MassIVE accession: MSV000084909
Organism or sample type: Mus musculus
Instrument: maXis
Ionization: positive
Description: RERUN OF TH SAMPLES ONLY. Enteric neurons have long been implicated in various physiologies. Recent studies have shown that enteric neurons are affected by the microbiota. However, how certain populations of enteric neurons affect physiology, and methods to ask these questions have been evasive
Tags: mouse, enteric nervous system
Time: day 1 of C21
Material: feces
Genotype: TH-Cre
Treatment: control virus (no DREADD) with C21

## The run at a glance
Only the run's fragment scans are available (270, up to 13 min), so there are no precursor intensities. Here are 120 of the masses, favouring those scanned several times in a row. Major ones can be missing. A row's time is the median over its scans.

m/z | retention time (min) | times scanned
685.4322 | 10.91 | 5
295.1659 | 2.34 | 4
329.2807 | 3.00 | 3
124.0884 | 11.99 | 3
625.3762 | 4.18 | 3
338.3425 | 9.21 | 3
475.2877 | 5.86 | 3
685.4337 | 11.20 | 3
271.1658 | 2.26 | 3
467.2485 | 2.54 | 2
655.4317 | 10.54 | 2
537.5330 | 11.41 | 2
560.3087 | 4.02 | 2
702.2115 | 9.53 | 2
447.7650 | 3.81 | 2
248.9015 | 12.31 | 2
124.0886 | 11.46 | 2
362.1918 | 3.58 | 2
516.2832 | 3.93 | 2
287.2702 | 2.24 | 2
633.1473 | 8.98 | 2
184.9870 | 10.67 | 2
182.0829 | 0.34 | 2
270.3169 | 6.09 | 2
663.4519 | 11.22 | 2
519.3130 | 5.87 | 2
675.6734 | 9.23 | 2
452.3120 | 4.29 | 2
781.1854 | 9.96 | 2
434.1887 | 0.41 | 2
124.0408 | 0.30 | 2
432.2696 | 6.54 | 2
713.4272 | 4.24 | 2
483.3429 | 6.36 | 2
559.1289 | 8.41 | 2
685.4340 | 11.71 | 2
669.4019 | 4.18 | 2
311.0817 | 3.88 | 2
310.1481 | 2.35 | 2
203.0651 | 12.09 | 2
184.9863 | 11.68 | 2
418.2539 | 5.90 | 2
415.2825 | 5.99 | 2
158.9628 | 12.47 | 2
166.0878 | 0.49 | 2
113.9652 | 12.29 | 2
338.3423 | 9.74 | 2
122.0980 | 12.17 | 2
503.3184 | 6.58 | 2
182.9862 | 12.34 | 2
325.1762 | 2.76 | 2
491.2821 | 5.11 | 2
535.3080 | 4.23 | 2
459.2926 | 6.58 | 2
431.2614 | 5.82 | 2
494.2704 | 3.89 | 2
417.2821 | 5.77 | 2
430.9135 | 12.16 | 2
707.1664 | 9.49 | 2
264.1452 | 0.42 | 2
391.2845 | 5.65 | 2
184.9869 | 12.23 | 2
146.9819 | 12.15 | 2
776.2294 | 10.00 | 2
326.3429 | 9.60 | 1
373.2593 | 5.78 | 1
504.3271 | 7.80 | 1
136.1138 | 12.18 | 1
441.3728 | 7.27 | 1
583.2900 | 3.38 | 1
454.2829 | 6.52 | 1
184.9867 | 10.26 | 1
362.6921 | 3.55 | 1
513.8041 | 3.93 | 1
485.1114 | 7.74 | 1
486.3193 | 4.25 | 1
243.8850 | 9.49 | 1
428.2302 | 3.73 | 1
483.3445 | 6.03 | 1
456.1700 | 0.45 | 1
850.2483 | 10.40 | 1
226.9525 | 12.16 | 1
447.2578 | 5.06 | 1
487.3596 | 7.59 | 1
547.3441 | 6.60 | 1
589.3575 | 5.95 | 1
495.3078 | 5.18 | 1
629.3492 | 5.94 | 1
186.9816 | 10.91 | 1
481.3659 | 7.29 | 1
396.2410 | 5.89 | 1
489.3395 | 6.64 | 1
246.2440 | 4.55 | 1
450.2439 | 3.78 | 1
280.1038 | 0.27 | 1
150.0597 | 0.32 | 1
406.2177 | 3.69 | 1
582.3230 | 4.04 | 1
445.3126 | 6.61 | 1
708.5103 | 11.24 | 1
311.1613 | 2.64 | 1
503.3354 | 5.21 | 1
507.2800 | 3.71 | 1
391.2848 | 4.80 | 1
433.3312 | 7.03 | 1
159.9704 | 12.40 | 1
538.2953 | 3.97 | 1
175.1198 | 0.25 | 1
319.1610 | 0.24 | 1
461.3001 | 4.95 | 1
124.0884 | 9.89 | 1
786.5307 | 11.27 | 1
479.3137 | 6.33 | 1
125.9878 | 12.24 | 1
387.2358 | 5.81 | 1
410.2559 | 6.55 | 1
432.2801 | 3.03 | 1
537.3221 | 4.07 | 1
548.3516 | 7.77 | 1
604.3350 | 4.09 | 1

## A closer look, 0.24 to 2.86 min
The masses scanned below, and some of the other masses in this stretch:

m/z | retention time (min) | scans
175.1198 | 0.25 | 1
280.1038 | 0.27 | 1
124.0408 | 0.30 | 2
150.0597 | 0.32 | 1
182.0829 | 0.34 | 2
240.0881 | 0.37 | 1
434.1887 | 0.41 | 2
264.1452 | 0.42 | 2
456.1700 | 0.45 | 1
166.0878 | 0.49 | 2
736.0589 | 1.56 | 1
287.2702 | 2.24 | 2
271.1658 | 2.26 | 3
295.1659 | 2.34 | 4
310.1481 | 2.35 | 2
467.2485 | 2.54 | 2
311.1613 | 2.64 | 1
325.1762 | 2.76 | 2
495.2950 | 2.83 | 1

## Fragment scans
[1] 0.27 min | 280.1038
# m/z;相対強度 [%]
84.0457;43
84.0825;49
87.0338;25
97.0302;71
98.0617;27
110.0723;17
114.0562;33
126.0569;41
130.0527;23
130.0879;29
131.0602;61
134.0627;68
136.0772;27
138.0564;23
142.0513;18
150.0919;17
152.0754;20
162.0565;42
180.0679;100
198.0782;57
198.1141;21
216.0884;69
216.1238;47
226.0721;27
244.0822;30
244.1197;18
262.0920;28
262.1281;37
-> Assigned ions: 180.0679 C9H10NO3+, 97.0302 C5H5O2+. Likely formula C10H17NO8 ([M+H]+, ion C10H18NO8+). (p = 0.89)

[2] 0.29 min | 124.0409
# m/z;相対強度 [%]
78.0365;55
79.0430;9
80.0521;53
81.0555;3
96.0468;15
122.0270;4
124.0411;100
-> Fragments: 96.0468 C5H6NO+, 80.0521 C5H6N+, 78.0365 C5H4N+. [M+H]+ of C6H5NO2, probably nicotinic acid, O=C(O)c1cccnc1. (p = 0.89).
Candidates for C6H5NO2 [M+H]+, with the chance of each: nicotinic acid, O=C(O)c1cccnc1 0.89 | not listed 0.11

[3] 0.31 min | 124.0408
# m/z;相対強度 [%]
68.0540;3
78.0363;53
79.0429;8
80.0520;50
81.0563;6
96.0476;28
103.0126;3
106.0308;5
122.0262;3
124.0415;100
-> Fragment formulas: 106.0308 C6H4NO+, 80.0520 C5H6N+, 78.0363 C5H4N+. Likely formula C6H5NO2 ([M+H]+, ion C6H6NO2+). (p = 0.82). Class: Pyridines and derivatives.
Candidates for C6H5NO2 [M+H]+, with the chance of each: nicotinic acid, O=C(O)c1cccnc1 0.49 | Isonicotinic acid, O=C(O)c1ccncc1 0.08 | not listed 0.43

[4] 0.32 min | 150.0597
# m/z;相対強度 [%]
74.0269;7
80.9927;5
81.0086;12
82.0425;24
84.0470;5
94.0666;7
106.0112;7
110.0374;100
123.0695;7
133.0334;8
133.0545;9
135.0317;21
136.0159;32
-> Ion formula probably C5H12NO2S+. Much of the strong signal is not assigned to this ion.

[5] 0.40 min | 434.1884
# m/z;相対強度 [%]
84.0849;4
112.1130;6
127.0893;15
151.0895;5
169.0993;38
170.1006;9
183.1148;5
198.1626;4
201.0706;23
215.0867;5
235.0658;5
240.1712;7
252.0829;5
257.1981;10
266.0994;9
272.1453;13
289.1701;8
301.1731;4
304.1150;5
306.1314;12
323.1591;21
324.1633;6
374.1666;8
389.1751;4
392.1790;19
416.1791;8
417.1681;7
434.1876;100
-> Neutral losses: NH3 to 417.1681, H2O to 416.1791, C2H2O to 392.1790. Fragments with one fitting formula: 112.1130 C7H14N+.

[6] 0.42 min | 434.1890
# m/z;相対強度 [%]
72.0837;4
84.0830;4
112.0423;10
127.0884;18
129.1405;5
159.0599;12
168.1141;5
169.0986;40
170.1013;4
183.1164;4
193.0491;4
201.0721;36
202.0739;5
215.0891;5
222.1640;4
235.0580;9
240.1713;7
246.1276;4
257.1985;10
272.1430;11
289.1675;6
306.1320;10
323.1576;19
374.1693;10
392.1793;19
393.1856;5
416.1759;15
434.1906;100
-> Fragments: 392.1793 C15H30N5O3S2+, 169.0986 C8H13N2O2+. Likely formula C17H31N5O4S2 ([M+H]+, ion C17H32N5O4S2+). (p = 0.84) Class: Carboxylic acids and derivatives.

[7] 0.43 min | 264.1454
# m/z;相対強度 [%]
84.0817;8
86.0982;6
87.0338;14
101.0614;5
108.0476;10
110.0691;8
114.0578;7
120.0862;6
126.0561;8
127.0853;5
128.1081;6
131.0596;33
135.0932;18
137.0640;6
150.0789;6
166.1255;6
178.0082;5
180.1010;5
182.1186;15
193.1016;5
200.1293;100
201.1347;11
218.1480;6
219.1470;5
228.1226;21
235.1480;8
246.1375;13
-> Peaks explained: 200.1293 C10H18NO3+, 182.1186 C10H16NO2+. Ion formula probably C11H22NO6+. (p = 0.52)

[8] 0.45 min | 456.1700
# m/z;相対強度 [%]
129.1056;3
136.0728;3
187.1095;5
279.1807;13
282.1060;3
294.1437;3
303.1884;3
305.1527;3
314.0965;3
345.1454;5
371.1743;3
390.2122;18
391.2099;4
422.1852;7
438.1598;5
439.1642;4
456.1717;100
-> Comes out with scan 6, and together they fit one molecule, C17H31N5O4S2, as [M+H]+ there and [M+Na]+ here. That would make the ion C17H31N5NaO4S2+.

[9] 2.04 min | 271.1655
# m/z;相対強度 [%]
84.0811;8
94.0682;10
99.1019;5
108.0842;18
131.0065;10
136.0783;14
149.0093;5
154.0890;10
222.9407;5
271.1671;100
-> Assigned ions: 154.0890 C8H12NO2+, 136.0783 C8H10NO+. Ion formula probably C13H23N2O4+.

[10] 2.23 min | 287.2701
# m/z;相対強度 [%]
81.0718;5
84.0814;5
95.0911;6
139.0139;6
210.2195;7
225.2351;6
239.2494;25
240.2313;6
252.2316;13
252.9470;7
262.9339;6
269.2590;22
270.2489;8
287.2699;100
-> Composition C16H35N2O2+; not identified further. This scan alone may not settle the call. (p = 0.94)

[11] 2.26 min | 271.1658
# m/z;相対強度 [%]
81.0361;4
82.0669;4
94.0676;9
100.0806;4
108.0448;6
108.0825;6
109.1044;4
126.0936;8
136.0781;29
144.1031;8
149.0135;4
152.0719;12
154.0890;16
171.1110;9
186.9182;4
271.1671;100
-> Likely formula C13H22N2O4 ([M+H]+, ion C13H23N2O4+). This scan alone may not settle the call. (p = 0.70)

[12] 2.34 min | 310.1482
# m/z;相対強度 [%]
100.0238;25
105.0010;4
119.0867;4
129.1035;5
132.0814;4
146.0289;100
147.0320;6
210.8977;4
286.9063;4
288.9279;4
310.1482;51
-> Fragment formulas: 146.0289 C5H8NO2S+, 132.0814 C9H10N+, 105.0010 C3H5O2S+, 100.0238 C4H6NS+. Ion formula probably C16H24NO3S+. (p = 0.56).
Candidates for C16H23NO3S [M+H]+, with the chance of each: CCC(C)(C)c1ccc(OCC2NC(C(=O)O)CS2)cc1 0.10 | Cc1ccc(C(C)(C)C)c(OCC2NC(C(=O)O)CS2)c1 0.08 | not listed 0.82

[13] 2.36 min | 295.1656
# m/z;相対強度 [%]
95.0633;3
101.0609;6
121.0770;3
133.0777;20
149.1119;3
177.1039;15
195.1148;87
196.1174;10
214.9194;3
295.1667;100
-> Peaks explained: 195.1148 C10H15N2O2+, 177.1039 C10H13N2O+, 133.0777 C8H9N2+, 101.0609 C5H9O2+. Ion formula probably C15H23N2O4+. (p = 0.61)

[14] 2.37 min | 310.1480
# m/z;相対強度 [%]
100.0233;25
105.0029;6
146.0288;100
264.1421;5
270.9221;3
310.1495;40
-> Assigned ions: 264.1421 C15H22NOS+, 146.0288 C5H8NO2S+, 105.0029 C3H5O2S+, 100.0233 C4H6NS+. Ion formula probably C16H24NO3S+. (p = 0.56).
Candidates for C16H23NO3S [M+H]+, with the chance of each: CCC(C)(C)c1ccc(OCC2NC(C(=O)O)CS2)cc1 0.10 | Cc1ccc(C(C)(C)C)c(OCC2NC(C(=O)O)CS2)c1 0.08 | not listed 0.82

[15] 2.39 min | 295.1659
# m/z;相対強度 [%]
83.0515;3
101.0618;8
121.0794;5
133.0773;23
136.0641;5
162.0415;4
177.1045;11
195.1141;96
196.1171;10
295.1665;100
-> Peaks explained: 195.1141 C10H15N2O2+, 177.1045 C10H13N2O+, 133.0773 C8H9N2+, 101.0618 C5H9O2+. Ion formula probably C15H23N2O4+. (p = 0.61)

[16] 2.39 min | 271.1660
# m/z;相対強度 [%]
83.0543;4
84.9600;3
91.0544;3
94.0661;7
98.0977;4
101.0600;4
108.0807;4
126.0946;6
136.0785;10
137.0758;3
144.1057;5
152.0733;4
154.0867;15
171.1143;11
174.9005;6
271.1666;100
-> Fragment formulas: 171.1143 C8H15N2O2+, 154.0867 C8H12NO2+, 136.0785 C8H10NO+, 126.0946 C7H12NO+, 98.0977 C6H12N+, 94.0661 C6H8N+. Likely formula C13H22N2O4 ([M+H]+, ion C13H23N2O4+). (p = 0.75).
Candidates for C13H22N2O4 [M+H]+, with the chance of each: O=C(O)CCCCN=CCC=NCCCCC(=O)O (in silico) 0.10 | not listed 0.90

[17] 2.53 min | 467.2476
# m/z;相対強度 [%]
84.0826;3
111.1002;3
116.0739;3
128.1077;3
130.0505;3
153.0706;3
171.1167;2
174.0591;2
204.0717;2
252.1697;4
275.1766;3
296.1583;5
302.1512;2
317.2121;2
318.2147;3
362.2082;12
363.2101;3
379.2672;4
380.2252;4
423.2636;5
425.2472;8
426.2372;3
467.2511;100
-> Likely formula C22H34N4O7 ([M+H]+, ion C22H35N4O7+). (p = 0.72). Class: Carboxylic acids and derivatives. This scan alone may not settle the call.
Candidates for C22H34N4O7 [M+H]+, with the chance of each: CC(=O)NC(CCCCN=c1ccn(CCCCC(NC(C)=O)C(=O)O)c(C)c1O)C(=O)O 0.10 | not listed 0.90

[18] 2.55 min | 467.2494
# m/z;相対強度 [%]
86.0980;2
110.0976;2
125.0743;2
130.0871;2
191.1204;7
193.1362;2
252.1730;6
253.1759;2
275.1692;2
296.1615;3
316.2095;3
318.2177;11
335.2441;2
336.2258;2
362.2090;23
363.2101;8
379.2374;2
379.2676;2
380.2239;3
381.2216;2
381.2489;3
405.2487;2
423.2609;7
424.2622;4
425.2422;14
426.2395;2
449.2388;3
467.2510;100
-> Assigned ions: 425.2422 C20H33N4O6+, 423.2609 C21H35N4O5+. Ion formula probably C22H35N4O7+. (p = 0.58).
Candidates for C22H34N4O7 [M+H]+, with the chance of each: CC(=O)NC(CCCCN=c1ccn(CCCCC(NC(C)=O)C(=O)O)c(C)c1O)C(=O)O 0.23 | not listed 0.77

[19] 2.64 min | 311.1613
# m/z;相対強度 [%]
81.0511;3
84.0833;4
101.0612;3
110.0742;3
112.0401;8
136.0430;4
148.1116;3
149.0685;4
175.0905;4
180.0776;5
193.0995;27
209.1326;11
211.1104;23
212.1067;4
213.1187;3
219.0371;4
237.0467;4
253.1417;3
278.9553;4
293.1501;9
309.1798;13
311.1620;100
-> Peaks explained: 211.1104 C10H15N2O3+, 193.0995 C10H13N2O2+. Ion formula probably C15H23N2O5+. (p = 0.59)

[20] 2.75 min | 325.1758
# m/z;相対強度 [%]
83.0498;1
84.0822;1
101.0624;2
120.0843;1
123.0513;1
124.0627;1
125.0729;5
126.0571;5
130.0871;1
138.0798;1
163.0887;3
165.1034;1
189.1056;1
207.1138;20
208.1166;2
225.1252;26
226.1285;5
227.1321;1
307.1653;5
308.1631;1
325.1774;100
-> Likely formula C16H24N2O5 ([M+H]+, ion C16H25N2O5+). This scan alone may not settle the call. (p = 0.72)

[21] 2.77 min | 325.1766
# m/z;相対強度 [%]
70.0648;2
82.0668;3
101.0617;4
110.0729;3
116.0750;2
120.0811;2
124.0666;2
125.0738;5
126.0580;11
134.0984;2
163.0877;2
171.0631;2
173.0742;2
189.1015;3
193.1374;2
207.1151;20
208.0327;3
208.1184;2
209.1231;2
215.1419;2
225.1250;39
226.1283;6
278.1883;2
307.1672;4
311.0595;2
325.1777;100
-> Likely formula C16H24N2O5 ([M+H]+, ion C16H25N2O5+). This scan alone may not settle the call. (p = 0.72)

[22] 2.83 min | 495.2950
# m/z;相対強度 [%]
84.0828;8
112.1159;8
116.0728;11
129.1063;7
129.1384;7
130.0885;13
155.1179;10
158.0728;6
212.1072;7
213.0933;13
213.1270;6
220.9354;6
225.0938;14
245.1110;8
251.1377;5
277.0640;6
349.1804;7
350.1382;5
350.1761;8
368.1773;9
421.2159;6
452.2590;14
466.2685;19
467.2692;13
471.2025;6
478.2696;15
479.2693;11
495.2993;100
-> Likely formula C28H38N4O4 ([M+H]+, ion C28H39N4O4+). This scan alone may not settle the call. (p = 0.81).
Candidates for C28H38N4O4 [M+H]+, with the chance of each: O=C1CC2NCCCNCCCCN(CCCN1)C(=O)CCc1ccc(O)c(c1)Oc1ccc2cc1 (in silico) 0.09 | O=C1CC(c2ccc(O)cc2)NCCCNCCCCN(C(=O)C=Cc2ccc(O)cc2)CCCN1 0.03 | not listed 0.88

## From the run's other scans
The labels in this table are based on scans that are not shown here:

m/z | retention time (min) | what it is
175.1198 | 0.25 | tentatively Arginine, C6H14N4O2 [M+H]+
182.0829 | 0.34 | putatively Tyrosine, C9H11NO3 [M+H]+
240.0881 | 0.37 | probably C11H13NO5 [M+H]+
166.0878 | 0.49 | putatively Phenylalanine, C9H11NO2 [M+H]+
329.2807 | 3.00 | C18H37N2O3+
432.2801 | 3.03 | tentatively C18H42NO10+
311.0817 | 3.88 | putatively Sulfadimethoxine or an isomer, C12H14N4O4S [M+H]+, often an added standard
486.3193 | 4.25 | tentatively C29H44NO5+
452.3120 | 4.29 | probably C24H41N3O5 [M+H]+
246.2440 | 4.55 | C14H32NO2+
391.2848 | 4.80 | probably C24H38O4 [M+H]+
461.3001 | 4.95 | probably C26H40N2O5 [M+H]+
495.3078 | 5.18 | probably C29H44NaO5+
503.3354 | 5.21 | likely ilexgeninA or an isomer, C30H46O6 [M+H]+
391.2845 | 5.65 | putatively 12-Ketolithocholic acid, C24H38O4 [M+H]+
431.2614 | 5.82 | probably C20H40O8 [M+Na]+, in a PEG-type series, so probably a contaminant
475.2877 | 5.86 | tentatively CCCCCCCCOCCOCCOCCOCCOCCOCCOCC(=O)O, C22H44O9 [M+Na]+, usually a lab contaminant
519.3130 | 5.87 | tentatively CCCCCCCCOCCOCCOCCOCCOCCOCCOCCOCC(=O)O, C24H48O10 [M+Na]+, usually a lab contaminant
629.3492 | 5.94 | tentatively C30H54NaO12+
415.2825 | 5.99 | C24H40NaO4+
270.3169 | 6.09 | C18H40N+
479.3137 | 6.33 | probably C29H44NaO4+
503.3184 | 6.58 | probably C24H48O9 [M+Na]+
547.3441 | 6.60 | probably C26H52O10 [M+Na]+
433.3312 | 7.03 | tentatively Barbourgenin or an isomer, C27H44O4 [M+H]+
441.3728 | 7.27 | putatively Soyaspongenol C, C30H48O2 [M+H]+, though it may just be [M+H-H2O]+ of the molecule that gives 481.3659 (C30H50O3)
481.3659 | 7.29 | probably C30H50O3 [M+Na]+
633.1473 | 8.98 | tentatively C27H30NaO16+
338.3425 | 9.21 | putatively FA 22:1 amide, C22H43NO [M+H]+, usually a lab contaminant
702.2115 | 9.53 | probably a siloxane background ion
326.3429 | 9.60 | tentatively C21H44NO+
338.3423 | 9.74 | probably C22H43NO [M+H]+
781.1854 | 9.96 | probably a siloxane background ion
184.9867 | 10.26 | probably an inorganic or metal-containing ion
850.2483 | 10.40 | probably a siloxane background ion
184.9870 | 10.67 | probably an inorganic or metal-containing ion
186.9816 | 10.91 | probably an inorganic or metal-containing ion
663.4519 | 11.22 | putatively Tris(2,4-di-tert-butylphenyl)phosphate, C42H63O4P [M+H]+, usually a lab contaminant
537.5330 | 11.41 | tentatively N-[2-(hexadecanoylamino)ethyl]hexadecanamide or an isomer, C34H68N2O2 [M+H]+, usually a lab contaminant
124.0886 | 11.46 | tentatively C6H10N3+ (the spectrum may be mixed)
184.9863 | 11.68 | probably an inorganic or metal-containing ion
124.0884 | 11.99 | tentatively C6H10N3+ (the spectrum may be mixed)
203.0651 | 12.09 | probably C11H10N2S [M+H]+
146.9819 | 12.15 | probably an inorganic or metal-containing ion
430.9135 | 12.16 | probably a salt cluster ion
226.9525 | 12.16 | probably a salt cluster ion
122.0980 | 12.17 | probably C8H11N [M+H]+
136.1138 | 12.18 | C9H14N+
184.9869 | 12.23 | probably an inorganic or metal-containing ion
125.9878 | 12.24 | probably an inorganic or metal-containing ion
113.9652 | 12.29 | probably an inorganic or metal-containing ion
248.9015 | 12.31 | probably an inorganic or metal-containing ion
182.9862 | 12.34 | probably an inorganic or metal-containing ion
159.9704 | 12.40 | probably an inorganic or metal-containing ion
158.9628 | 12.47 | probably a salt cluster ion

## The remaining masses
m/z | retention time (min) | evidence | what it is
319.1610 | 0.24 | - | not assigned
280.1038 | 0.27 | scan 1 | probably C10H17NO8 [M+H]+
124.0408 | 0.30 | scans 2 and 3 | likely nicotinic acid, C6H5NO2 [M+H]+
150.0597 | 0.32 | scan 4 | tentatively C5H12NO2S+ (the spectrum may be mixed)
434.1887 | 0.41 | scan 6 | probably C17H31N5O4S2 [M+H]+
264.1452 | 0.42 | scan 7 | tentatively C11H22NO6+
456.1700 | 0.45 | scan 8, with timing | probably [M+Na]+ of the molecule that gives 434.1887 (C17H31N5O4S2)
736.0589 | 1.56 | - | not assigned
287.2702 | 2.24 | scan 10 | probably C16H35N2O2+
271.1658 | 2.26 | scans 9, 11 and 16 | probably C13H22N2O4 [M+H]+
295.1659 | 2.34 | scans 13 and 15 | tentatively C15H23N2O4+
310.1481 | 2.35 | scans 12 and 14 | tentatively C16H24NO3S+
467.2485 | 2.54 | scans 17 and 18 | probably C22H34N4O7 [M+H]+
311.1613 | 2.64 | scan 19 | tentatively C15H23N2O5+
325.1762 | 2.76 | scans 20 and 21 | probably C16H24N2O5 [M+H]+
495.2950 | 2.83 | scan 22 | probably C28H38N4O4 [M+H]+
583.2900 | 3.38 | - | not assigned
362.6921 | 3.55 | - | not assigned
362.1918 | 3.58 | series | probably an ethoxylated polymer, in a series 44.026 Da apart in neutral mass
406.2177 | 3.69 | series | probably an ethoxylated polymer, in a series 44.026 Da apart in neutral mass
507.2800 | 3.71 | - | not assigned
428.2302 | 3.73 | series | probably an ethoxylated polymer, in a series 44.026 Da apart in neutral mass
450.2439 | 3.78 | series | probably an ethoxylated polymer, in a series 44.026 Da apart in neutral mass
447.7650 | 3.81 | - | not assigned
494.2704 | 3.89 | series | probably an ethoxylated polymer, in a series 44.026 Da apart in neutral mass
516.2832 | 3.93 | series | probably an ethoxylated polymer, in a series 44.026 Da apart in neutral mass
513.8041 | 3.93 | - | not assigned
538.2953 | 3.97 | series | probably an ethoxylated polymer, in a series 44.026 Da apart in neutral mass
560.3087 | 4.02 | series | probably an ethoxylated polymer, in a series 44.026 Da apart in neutral mass
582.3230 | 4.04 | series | probably an ethoxylated polymer, in a series 44.026 Da apart in neutral mass
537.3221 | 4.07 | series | probably an ethoxylated polymer, in a series 44.026 Da apart in neutral mass
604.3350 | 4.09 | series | probably an ethoxylated polymer, in a series 44.026 Da apart in neutral mass
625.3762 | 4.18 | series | probably an ethoxylated polymer, in a series 44.026 Da apart in neutral mass
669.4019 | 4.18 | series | probably an ethoxylated polymer, in a series 44.026 Da apart in neutral mass
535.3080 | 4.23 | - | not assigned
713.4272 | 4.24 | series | probably an ethoxylated polymer, in a series 44.026 Da apart in neutral mass
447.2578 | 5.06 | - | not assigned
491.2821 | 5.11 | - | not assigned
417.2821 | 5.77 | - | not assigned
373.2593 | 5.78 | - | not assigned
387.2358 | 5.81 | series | probably an ethoxylated polymer, in a series 44.026 Da apart in neutral mass
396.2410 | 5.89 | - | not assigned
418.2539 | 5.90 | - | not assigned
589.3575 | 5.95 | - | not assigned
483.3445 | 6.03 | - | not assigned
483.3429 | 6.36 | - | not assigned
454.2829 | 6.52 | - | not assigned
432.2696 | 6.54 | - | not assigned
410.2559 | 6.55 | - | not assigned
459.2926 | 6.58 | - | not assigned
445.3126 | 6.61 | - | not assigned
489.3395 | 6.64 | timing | probably [M+H-2H2O]+ of the molecule that gives 547.3441 (C26H52O10)
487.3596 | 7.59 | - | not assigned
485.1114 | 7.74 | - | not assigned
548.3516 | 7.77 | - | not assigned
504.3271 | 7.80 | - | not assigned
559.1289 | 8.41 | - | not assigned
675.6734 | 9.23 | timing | probably [2M+H]+ of the molecule that gives 338.3425 (putatively FA 22:1 amide), usually a lab contaminant
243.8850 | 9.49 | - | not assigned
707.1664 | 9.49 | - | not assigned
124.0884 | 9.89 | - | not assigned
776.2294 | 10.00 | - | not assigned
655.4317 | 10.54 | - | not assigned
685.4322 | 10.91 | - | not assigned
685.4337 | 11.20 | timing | probably [M+Na]+ of the molecule that gives 663.4519 (putatively Tris(2,4-di-tert-butylphenyl)phosphate), usually a lab contaminant
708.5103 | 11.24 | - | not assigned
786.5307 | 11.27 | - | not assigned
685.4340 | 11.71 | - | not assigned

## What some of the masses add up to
- At 0.41 min, 2 masses probably come from one molecule, C17H31N5O4S2: 434.1887 [M+H]+ and 456.1700 [M+Na]+.
- At 6.60 min, 2 masses probably come from one molecule, C26H52O10: 547.3441 [M+Na]+ and 489.3395 [M+H-2H2O]+.
- At 9.21 min, 2 masses probably come from one molecule, putatively FA 22:1 amide (C22H43NO), usually a lab contaminant: 338.3425 [M+H]+ and 675.6734 [2M+H]+.
- At 11.22 min, 2 masses probably come from one molecule, putatively Tris(2,4-di-tert-butylphenyl)phosphate (C42H63O4P), usually a lab contaminant: 663.4519 [M+H]+ and 685.4337 [M+Na]+.